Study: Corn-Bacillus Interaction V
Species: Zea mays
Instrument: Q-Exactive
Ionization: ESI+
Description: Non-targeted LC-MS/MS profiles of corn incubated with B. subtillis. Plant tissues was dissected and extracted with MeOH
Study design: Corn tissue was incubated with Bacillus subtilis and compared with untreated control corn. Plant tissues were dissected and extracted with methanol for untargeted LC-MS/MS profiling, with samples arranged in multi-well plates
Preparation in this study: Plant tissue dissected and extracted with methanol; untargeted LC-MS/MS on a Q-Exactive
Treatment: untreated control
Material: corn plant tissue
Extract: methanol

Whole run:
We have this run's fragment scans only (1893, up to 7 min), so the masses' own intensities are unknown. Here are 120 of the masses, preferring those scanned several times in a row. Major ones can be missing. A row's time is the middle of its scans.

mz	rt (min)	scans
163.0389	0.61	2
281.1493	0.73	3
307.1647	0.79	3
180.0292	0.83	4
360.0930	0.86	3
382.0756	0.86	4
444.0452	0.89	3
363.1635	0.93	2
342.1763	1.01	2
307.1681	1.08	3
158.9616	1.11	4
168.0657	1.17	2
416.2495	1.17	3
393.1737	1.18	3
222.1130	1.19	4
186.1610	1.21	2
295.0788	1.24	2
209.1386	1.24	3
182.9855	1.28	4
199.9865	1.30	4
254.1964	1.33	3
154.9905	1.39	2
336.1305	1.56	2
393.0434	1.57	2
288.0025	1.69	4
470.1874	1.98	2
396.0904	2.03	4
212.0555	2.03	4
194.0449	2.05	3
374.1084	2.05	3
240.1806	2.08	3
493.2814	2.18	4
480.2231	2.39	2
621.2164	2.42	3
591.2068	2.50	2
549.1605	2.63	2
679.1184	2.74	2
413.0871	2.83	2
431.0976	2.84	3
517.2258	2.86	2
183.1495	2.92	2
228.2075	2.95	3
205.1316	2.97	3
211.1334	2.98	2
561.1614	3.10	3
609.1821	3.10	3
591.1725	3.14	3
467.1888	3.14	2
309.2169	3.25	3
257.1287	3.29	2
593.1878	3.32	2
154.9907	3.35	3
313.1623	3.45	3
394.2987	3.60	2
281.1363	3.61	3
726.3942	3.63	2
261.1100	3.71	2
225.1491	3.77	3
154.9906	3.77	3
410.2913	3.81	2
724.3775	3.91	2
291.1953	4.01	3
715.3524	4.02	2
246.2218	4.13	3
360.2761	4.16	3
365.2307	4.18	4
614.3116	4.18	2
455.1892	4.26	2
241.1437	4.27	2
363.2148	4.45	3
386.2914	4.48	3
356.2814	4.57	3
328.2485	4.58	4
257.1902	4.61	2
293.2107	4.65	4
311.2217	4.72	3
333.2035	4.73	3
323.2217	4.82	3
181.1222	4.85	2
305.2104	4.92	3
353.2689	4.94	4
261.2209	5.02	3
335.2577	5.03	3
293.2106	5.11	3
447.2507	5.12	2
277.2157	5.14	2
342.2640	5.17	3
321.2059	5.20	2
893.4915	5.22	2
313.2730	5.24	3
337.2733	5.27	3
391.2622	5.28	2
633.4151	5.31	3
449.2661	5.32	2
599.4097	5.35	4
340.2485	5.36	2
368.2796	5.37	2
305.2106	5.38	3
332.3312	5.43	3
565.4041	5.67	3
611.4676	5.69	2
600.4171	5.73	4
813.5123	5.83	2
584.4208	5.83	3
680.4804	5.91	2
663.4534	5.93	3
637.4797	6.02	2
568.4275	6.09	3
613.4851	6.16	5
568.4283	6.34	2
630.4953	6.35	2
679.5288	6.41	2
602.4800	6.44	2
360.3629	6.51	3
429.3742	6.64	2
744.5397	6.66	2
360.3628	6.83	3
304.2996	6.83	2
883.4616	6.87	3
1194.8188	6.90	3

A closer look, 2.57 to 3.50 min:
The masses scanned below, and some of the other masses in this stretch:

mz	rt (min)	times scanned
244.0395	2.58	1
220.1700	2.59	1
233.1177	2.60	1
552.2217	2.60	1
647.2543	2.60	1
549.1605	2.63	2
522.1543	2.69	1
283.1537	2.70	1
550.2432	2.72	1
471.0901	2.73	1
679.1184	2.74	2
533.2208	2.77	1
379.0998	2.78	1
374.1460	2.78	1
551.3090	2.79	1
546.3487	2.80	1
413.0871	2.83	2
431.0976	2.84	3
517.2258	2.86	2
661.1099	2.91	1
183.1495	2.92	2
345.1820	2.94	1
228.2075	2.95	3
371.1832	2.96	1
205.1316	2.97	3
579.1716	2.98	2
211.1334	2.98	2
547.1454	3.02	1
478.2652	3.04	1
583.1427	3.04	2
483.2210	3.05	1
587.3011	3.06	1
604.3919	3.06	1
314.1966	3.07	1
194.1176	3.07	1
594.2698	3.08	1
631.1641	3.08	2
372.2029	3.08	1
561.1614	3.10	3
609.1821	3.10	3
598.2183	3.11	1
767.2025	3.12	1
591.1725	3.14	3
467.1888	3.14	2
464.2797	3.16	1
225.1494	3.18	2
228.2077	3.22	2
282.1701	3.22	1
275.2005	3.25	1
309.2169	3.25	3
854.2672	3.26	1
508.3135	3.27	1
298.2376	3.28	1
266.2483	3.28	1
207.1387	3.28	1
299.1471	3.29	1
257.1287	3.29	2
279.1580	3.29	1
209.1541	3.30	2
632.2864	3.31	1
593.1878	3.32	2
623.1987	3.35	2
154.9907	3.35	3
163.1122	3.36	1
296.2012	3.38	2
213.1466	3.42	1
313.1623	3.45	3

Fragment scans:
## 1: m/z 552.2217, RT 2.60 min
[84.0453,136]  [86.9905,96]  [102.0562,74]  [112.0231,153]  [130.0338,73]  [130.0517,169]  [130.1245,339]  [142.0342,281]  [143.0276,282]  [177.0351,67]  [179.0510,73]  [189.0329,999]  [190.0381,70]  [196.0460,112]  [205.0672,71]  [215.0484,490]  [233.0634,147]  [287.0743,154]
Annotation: Ion formula probably C22H38N3O11S+. Confidence 0.56.
Peaks: 287.0743: C16H15O3S+; 233.0634: C13H13O2S+; 196.0460: C5H10NO7+; 143.0276: C5H7N2OS+; 142.0342: C2H8NO6+; 130.0517: C8H6N2+•; 112.0231: CH6NO5+; 86.9905: C3H3OS+; 84.0453: C4H6NO+

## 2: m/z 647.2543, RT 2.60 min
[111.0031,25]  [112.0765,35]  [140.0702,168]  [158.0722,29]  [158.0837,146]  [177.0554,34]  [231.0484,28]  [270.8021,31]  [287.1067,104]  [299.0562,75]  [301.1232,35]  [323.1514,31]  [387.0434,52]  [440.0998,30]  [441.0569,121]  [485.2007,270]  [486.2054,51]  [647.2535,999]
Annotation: Ion formula probably C27H44NaO16+. This scan alone may not settle the call.

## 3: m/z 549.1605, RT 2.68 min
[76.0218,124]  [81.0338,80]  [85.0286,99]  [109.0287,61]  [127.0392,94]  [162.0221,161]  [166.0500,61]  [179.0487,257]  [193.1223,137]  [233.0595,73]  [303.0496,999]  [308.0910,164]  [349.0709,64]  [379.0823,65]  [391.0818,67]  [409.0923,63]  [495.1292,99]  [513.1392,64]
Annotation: C26H29O13+; most likely C26H28O13 as [M+H]+. No structure assigned. This scan alone may not settle the call. Confidence 0.93.
Peaks: 513.1392: C26H25O11+; 495.1292: C26H23O10+; 303.0496: C15H11O7+; 233.0595: C16H9O2+; 193.1223: C12H17O2+; 179.0487: C13H7O+; 127.0392: C6H7O3+; 109.0287: C6H5O2+; 85.0286: C4H5O2+; 81.0338: C5H5O+

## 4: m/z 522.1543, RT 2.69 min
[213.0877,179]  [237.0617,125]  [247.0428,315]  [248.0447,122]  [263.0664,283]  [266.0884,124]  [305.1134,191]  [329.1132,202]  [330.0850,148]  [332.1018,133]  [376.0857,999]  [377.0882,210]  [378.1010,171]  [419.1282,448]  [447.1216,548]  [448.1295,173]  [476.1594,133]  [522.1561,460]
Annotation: Mass differences fit C2H5NO2 to 447.1216. Tentative formulas, best first: C23H28N3O9S+, score 0.12.

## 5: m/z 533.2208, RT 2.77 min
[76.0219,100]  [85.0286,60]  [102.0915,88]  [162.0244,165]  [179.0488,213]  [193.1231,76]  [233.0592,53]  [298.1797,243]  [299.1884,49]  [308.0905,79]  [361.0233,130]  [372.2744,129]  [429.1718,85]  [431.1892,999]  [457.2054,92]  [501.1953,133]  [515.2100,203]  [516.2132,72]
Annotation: C22H38NaO13+; most likely C22H38O13 as [M+Na]+. No structure assigned. This scan alone may not settle the call. Confidence 0.84.
Peaks: 515.2100: C22H36NaO12+; 501.1953: C21H34NaO12+; 429.1718: C18H30NaO10+; 233.0592: C16H9O2+; 193.1231: C12H17O2+; 179.0488: C13H7O+; 85.0286: C4H5O2+

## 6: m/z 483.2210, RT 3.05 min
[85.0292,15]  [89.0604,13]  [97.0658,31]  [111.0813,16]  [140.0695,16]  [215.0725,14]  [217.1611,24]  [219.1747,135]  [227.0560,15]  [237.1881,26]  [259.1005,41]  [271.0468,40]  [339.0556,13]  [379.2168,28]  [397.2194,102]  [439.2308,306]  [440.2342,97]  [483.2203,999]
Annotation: Ion formula probably C22H36NaO10+. Confidence 0.56.
Peaks: 483.2203: C22H36NaO10+ (precursor); 439.2308: C21H36NaO8+; 397.2194: C19H34NaO7+; 227.0560: C10H11O6+; 219.1747: C15H23O+; 111.0813: C7H11O+; 97.0658: C6H9O+; 89.0604: C4H9O2+; 85.0292: C4H5O2+

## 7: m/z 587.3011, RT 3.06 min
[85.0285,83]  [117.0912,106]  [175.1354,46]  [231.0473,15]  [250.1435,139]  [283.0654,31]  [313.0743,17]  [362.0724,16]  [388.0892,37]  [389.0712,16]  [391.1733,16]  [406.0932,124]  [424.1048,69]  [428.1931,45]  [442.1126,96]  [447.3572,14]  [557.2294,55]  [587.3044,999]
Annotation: Ion formula probably C27H48NaO12+. This ion alone may not settle the call.

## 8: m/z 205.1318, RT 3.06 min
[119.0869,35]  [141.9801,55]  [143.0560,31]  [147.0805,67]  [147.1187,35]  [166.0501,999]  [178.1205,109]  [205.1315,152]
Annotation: Ion formula probably C10H18N2NaO+. This scan alone may not settle the call. Much of the strong signal is not assigned to this ion.

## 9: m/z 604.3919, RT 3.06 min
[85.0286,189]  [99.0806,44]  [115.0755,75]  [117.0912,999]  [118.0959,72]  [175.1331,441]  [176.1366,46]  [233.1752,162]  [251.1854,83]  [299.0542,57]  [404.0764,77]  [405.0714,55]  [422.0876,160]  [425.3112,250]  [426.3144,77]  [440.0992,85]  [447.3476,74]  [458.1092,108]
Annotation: C27H58NO13+; most likely C27H54O13 as [M+NH4]+. No structure assigned. Confidence 0.80.
Peaks: 425.3112: C21H45O8+; 251.1854: C12H27O5+; 233.1752: C12H25O4+; 175.1331: C9H19O3+; 117.0912: C6H13O2+; 115.0755: C6H11O2+; 99.0806: C6H11O+; 85.0286: C4H5O2+
Ranked candidates for C27H54O13 [M+NH4]+: CC(O)COC(C)COC(C)COC(C)COC(C)COC(C)COC(C)COC1OC(CO)C(O)C(O)C1O (in silico) 14%; CC(CO)OCC(C)OCC(C)OCC(C)OCC(C)OCC(C)OCC(C)OC1OC(CO)C(O)C(O)C1O (in silico) 4%; none of these 82%

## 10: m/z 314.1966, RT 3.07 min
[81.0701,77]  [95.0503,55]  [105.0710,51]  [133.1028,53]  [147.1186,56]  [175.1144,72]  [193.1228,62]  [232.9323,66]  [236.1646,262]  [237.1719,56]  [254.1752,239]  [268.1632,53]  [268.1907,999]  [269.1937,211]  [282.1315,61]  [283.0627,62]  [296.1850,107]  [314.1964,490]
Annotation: Ion formula probably C16H28NO5+. Confidence 0.77.
Peaks: 314.1964: C16H28NO5+ (precursor); 296.1850: C16H26NO4+; 268.1907: C15H26NO3+; 254.1752: C14H24NO3+; 236.1646: C14H22NO2+; 193.1228: C12H17O2+; 81.0701: C6H9+

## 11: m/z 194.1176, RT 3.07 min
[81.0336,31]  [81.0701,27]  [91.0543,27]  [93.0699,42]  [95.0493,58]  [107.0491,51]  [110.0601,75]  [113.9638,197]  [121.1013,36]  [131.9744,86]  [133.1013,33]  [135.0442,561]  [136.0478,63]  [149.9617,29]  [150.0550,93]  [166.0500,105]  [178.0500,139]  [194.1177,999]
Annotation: C11H16NO2+; most likely C11H15NO2 as [M+H]+. No structure assigned. Confidence 0.71.
Peaks: 194.1177: C11H16NO2+ (precursor); 150.0550: C8H8NO2+; 135.0442: C8H7O2+; 133.1013: C10H13+; 121.1013: C9H13+; 110.0601: C6H8NO+; 107.0491: C7H7O+; 95.0493: C6H7O+; 93.0699: C7H9+; 91.0543: C7H7+; 81.0701: C6H9+; 81.0336: C5H5O+

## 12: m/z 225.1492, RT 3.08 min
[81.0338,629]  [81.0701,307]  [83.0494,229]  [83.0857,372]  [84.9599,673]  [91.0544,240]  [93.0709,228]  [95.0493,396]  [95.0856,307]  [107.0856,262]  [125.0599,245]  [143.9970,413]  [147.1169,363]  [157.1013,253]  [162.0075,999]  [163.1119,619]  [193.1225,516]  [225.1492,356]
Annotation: C13H21O3+; most likely C13H20O3 as [M+H]+. No structure assigned. Confidence 0.77.
Peaks: 225.1492: C13H21O3+ (precursor); 193.1225: C12H17O2+; 163.1119: C11H15O+; 157.1013: C12H13+; 147.1169: C11H15+; 125.0599: C7H9O2+; 107.0856: C8H11+; 95.0856: C7H11+; 95.0493: C6H7O+; 93.0709: C7H9+; 91.0544: C7H7+; 83.0857: C6H11+; 83.0494: C5H7O+; 81.0701: C6H9+; 81.0338: C5H5O+

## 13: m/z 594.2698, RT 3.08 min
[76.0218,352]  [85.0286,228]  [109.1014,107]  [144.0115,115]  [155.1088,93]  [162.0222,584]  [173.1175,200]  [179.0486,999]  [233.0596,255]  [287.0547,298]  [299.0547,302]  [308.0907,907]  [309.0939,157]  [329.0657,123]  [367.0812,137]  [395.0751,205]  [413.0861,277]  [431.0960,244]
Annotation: C25H44N3O11S+; most likely C25H43N3O11S as [M+H]+. No structure assigned. Confidence 0.88.
Peaks: 413.0861: C13H21N2O11S+; 395.0751: C13H19N2O10S+; 367.0812: C12H19N2O9S+; 329.0657: C9H17N2O9S+; 173.1175: C9H17O3+; 162.0222: C5H8NO3S+; 144.0115: C5H6NO2S+; 109.1014: C8H13+; 85.0286: C4H5O2+; 76.0218: C2H6NS+

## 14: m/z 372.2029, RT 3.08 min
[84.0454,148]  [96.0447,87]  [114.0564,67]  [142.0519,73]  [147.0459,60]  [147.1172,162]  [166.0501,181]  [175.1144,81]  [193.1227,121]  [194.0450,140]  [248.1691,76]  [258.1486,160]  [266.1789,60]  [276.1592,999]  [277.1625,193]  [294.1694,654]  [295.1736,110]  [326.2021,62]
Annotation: Ion formula probably C18H30NO7+. Confidence 0.73.
Peaks: 294.1694: C16H24NO4+; 276.1592: C16H22NO3+; 258.1486: C16H20NO2+; 194.0450: C9H8NO4+; 193.1227: C12H17O2+; 166.0501: C8H8NO3+; 147.1172: C11H15+; 96.0447: C5H6NO+; 84.0454: C4H6NO+

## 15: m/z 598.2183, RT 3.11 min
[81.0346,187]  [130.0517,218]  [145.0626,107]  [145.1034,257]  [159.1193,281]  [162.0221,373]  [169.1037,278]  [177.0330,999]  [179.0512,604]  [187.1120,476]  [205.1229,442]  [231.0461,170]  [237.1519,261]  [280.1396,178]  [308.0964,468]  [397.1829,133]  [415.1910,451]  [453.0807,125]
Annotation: Unknown.

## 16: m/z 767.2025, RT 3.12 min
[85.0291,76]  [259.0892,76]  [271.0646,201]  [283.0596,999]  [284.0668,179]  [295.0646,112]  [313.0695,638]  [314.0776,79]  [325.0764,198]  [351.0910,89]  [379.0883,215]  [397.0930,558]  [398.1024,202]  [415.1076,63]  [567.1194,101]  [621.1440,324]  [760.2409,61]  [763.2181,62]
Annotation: Mass differences fit C6H10O4 to 621.1440. Small ions: 85.0291 C4H5O2+.

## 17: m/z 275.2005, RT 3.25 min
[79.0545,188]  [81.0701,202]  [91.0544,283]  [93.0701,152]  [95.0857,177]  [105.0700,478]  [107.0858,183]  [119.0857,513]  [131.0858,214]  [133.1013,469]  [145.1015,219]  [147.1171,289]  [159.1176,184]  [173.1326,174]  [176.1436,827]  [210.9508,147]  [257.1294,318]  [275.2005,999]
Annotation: Composition C18H27O2+; not identified further. Confidence 1.00.
Peaks: 275.2005: C18H27O2+ (precursor); 173.1326: C13H17+; 159.1176: C12H15+; 147.1171: C11H15+; 145.1015: C11H13+; 133.1013: C10H13+; 131.0858: C10H11+; 119.0857: C9H11+; 107.0858: C8H11+; 105.0700: C8H9+; 95.0857: C7H11+; 93.0701: C7H9+; 91.0544: C7H7+; 81.0701: C6H9+; 79.0545: C6H7+

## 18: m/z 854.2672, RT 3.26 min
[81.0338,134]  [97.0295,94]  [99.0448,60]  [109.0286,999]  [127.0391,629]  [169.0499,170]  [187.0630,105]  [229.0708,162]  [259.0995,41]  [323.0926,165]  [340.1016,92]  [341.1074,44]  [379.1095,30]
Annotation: Ion formula probably C38H48NO21+. Confidence 0.51.
Peaks: 340.1016: C15H18NO8+; 323.0926: C19H15O5+; 229.0708: C10H13O6+; 187.0630: C11H9NO2+•; 169.0499: C8H9O4+; 127.0391: C6H7O3+; 109.0286: C6H5O2+; 99.0448: C5H7O2+; 81.0338: C5H5O+

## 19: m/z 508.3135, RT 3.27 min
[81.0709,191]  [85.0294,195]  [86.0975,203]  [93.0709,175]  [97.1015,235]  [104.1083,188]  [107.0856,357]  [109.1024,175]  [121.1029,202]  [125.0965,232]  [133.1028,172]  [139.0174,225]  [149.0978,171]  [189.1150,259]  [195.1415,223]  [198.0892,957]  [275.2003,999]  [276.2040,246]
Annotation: Small ions: 125.0965 C8H13O+, 107.0856 C8H11+, 97.1015 C7H13+.

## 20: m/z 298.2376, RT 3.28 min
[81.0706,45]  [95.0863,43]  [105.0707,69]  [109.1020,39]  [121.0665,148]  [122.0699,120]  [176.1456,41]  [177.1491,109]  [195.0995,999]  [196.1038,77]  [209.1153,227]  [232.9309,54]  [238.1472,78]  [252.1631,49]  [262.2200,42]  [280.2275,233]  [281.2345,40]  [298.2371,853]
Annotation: Composition C17H32NO3+; not identified further.

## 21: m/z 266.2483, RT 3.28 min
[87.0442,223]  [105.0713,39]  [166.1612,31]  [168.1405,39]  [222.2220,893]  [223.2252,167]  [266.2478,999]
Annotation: Tentative formulas, best first: C17H32NO+, score 0.56.

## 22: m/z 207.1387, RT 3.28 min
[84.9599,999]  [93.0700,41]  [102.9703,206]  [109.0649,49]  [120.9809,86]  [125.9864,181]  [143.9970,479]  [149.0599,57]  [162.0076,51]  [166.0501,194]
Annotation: Ion formula probably C13H19O2+. This ion alone may not settle the call. Much of the strong signal is not assigned to this ion.

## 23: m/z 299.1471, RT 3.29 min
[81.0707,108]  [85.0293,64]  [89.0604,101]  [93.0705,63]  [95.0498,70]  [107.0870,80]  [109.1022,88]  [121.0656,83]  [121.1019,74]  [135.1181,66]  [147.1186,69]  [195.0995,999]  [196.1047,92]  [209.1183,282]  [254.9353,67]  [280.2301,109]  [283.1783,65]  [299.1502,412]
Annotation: Small ions: 121.1019 C9H13+, 121.0656 C8H9O+, 95.0498 C6H7O+, 93.0705 C7H9+, 89.0604 C4H9O2+, 85.0293 C4H5O2+, 81.0707 C6H9+. Tentative formulas, best first: C13H24NaO6+, score 0.11.

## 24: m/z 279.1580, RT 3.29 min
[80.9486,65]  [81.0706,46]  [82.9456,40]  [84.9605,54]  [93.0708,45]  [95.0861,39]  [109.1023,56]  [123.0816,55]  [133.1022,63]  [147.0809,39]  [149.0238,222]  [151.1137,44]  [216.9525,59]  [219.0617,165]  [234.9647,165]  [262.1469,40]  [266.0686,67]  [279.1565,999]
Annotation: Small ions: 95.0861 C7H11+, 81.0706 C6H9+.

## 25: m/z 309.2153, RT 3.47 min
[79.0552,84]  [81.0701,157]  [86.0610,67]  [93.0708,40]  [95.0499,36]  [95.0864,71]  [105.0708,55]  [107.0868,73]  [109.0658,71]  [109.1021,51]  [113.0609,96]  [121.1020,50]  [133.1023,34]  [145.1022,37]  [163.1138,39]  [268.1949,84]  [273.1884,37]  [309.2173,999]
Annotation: Small ions: 105.0708 C8H9+, 95.0864 C7H11+, 95.0499 C6H7O+, 93.0708 C7H9+, 86.0610 C4H8NO+, 81.0701 C6H9+.

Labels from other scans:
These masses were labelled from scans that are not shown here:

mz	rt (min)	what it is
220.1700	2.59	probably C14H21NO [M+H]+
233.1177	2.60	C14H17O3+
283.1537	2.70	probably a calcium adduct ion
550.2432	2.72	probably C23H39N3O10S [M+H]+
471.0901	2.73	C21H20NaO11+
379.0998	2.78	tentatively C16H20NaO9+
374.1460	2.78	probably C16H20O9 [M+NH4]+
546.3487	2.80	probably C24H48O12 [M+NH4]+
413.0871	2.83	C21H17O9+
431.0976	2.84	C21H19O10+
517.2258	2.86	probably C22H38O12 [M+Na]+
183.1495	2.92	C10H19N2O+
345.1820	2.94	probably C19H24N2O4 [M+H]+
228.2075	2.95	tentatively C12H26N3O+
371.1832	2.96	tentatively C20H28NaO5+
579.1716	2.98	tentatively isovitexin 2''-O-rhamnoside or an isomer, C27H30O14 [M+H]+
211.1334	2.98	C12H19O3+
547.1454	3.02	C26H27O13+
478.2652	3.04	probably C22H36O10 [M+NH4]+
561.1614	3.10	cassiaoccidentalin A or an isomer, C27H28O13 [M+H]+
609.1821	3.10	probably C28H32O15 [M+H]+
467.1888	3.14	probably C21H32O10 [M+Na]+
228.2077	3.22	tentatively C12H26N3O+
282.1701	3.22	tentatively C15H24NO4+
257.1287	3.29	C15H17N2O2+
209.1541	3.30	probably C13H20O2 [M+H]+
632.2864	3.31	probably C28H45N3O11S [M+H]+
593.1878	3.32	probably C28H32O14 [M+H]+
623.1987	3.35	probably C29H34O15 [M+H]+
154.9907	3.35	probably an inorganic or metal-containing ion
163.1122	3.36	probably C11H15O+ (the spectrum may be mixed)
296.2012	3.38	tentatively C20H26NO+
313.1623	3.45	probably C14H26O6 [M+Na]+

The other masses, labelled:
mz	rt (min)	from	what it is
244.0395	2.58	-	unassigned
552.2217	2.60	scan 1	tentatively C22H38N3O11S+
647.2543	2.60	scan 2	tentatively C27H44NaO16+
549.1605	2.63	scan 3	probably C26H28O13 [M+H]+
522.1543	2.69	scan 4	unassigned
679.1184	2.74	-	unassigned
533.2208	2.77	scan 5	probably C22H38O13 [M+Na]+
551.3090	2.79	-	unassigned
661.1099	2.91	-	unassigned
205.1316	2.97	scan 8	tentatively C10H18N2NaO+ (the spectrum may be mixed)
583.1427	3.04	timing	probably [M+Na]+ of the molecule that gives 561.1614 (cassiaoccidentalin A or an isomer)
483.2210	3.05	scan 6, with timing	probably [M+Na]+ of the molecule that gives 478.2652 (C22H36O10)
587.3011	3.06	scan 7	tentatively C27H48NaO12+
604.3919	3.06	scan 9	probably C27H54O13 [M+NH4]+
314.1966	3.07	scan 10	tentatively C16H28NO5+
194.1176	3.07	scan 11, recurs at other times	probably C11H15NO2 [M+H]+ (perhaps background, or a peak's tail)
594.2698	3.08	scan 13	probably C25H43N3O11S [M+H]+
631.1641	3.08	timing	probably [M+Na]+ of the molecule that gives 609.1821 (C28H32O15)
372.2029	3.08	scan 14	tentatively C18H30NO7+
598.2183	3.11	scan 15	unassigned
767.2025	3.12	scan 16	unassigned
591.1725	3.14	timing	probably [M+H-H2O]+ of the molecule that gives 609.1821 (C28H32O15)
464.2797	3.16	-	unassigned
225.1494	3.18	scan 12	probably C13H20O3 [M+H]+
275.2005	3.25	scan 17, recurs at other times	C18H27O2+ (perhaps background, or a peak's tail)
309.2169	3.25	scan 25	unassigned
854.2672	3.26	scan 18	tentatively C38H48NO21+
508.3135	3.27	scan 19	unassigned
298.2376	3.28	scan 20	probably C17H32NO3+
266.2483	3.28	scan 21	unassigned
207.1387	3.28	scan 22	tentatively C13H19O2+ (the spectrum may be mixed)
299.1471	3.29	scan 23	unassigned
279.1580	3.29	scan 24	unassigned
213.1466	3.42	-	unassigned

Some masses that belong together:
- At 3.04 min, 2 masses probably come from one molecule, C22H36O10: 478.2652 [M+NH4]+ and 483.2210 [M+Na]+.
- At 3.10 min, 2 masses probably come from one molecule, cassiaoccidentalin A or an isomer (C27H28O13): 561.1614 [M+H]+ and 583.1427 [M+Na]+.
- At 3.10 min, 3 masses probably come from one molecule, C28H32O15: 609.1821 [M+H]+, 631.1641 [M+Na]+ and 591.1725 [M+H-H2O]+.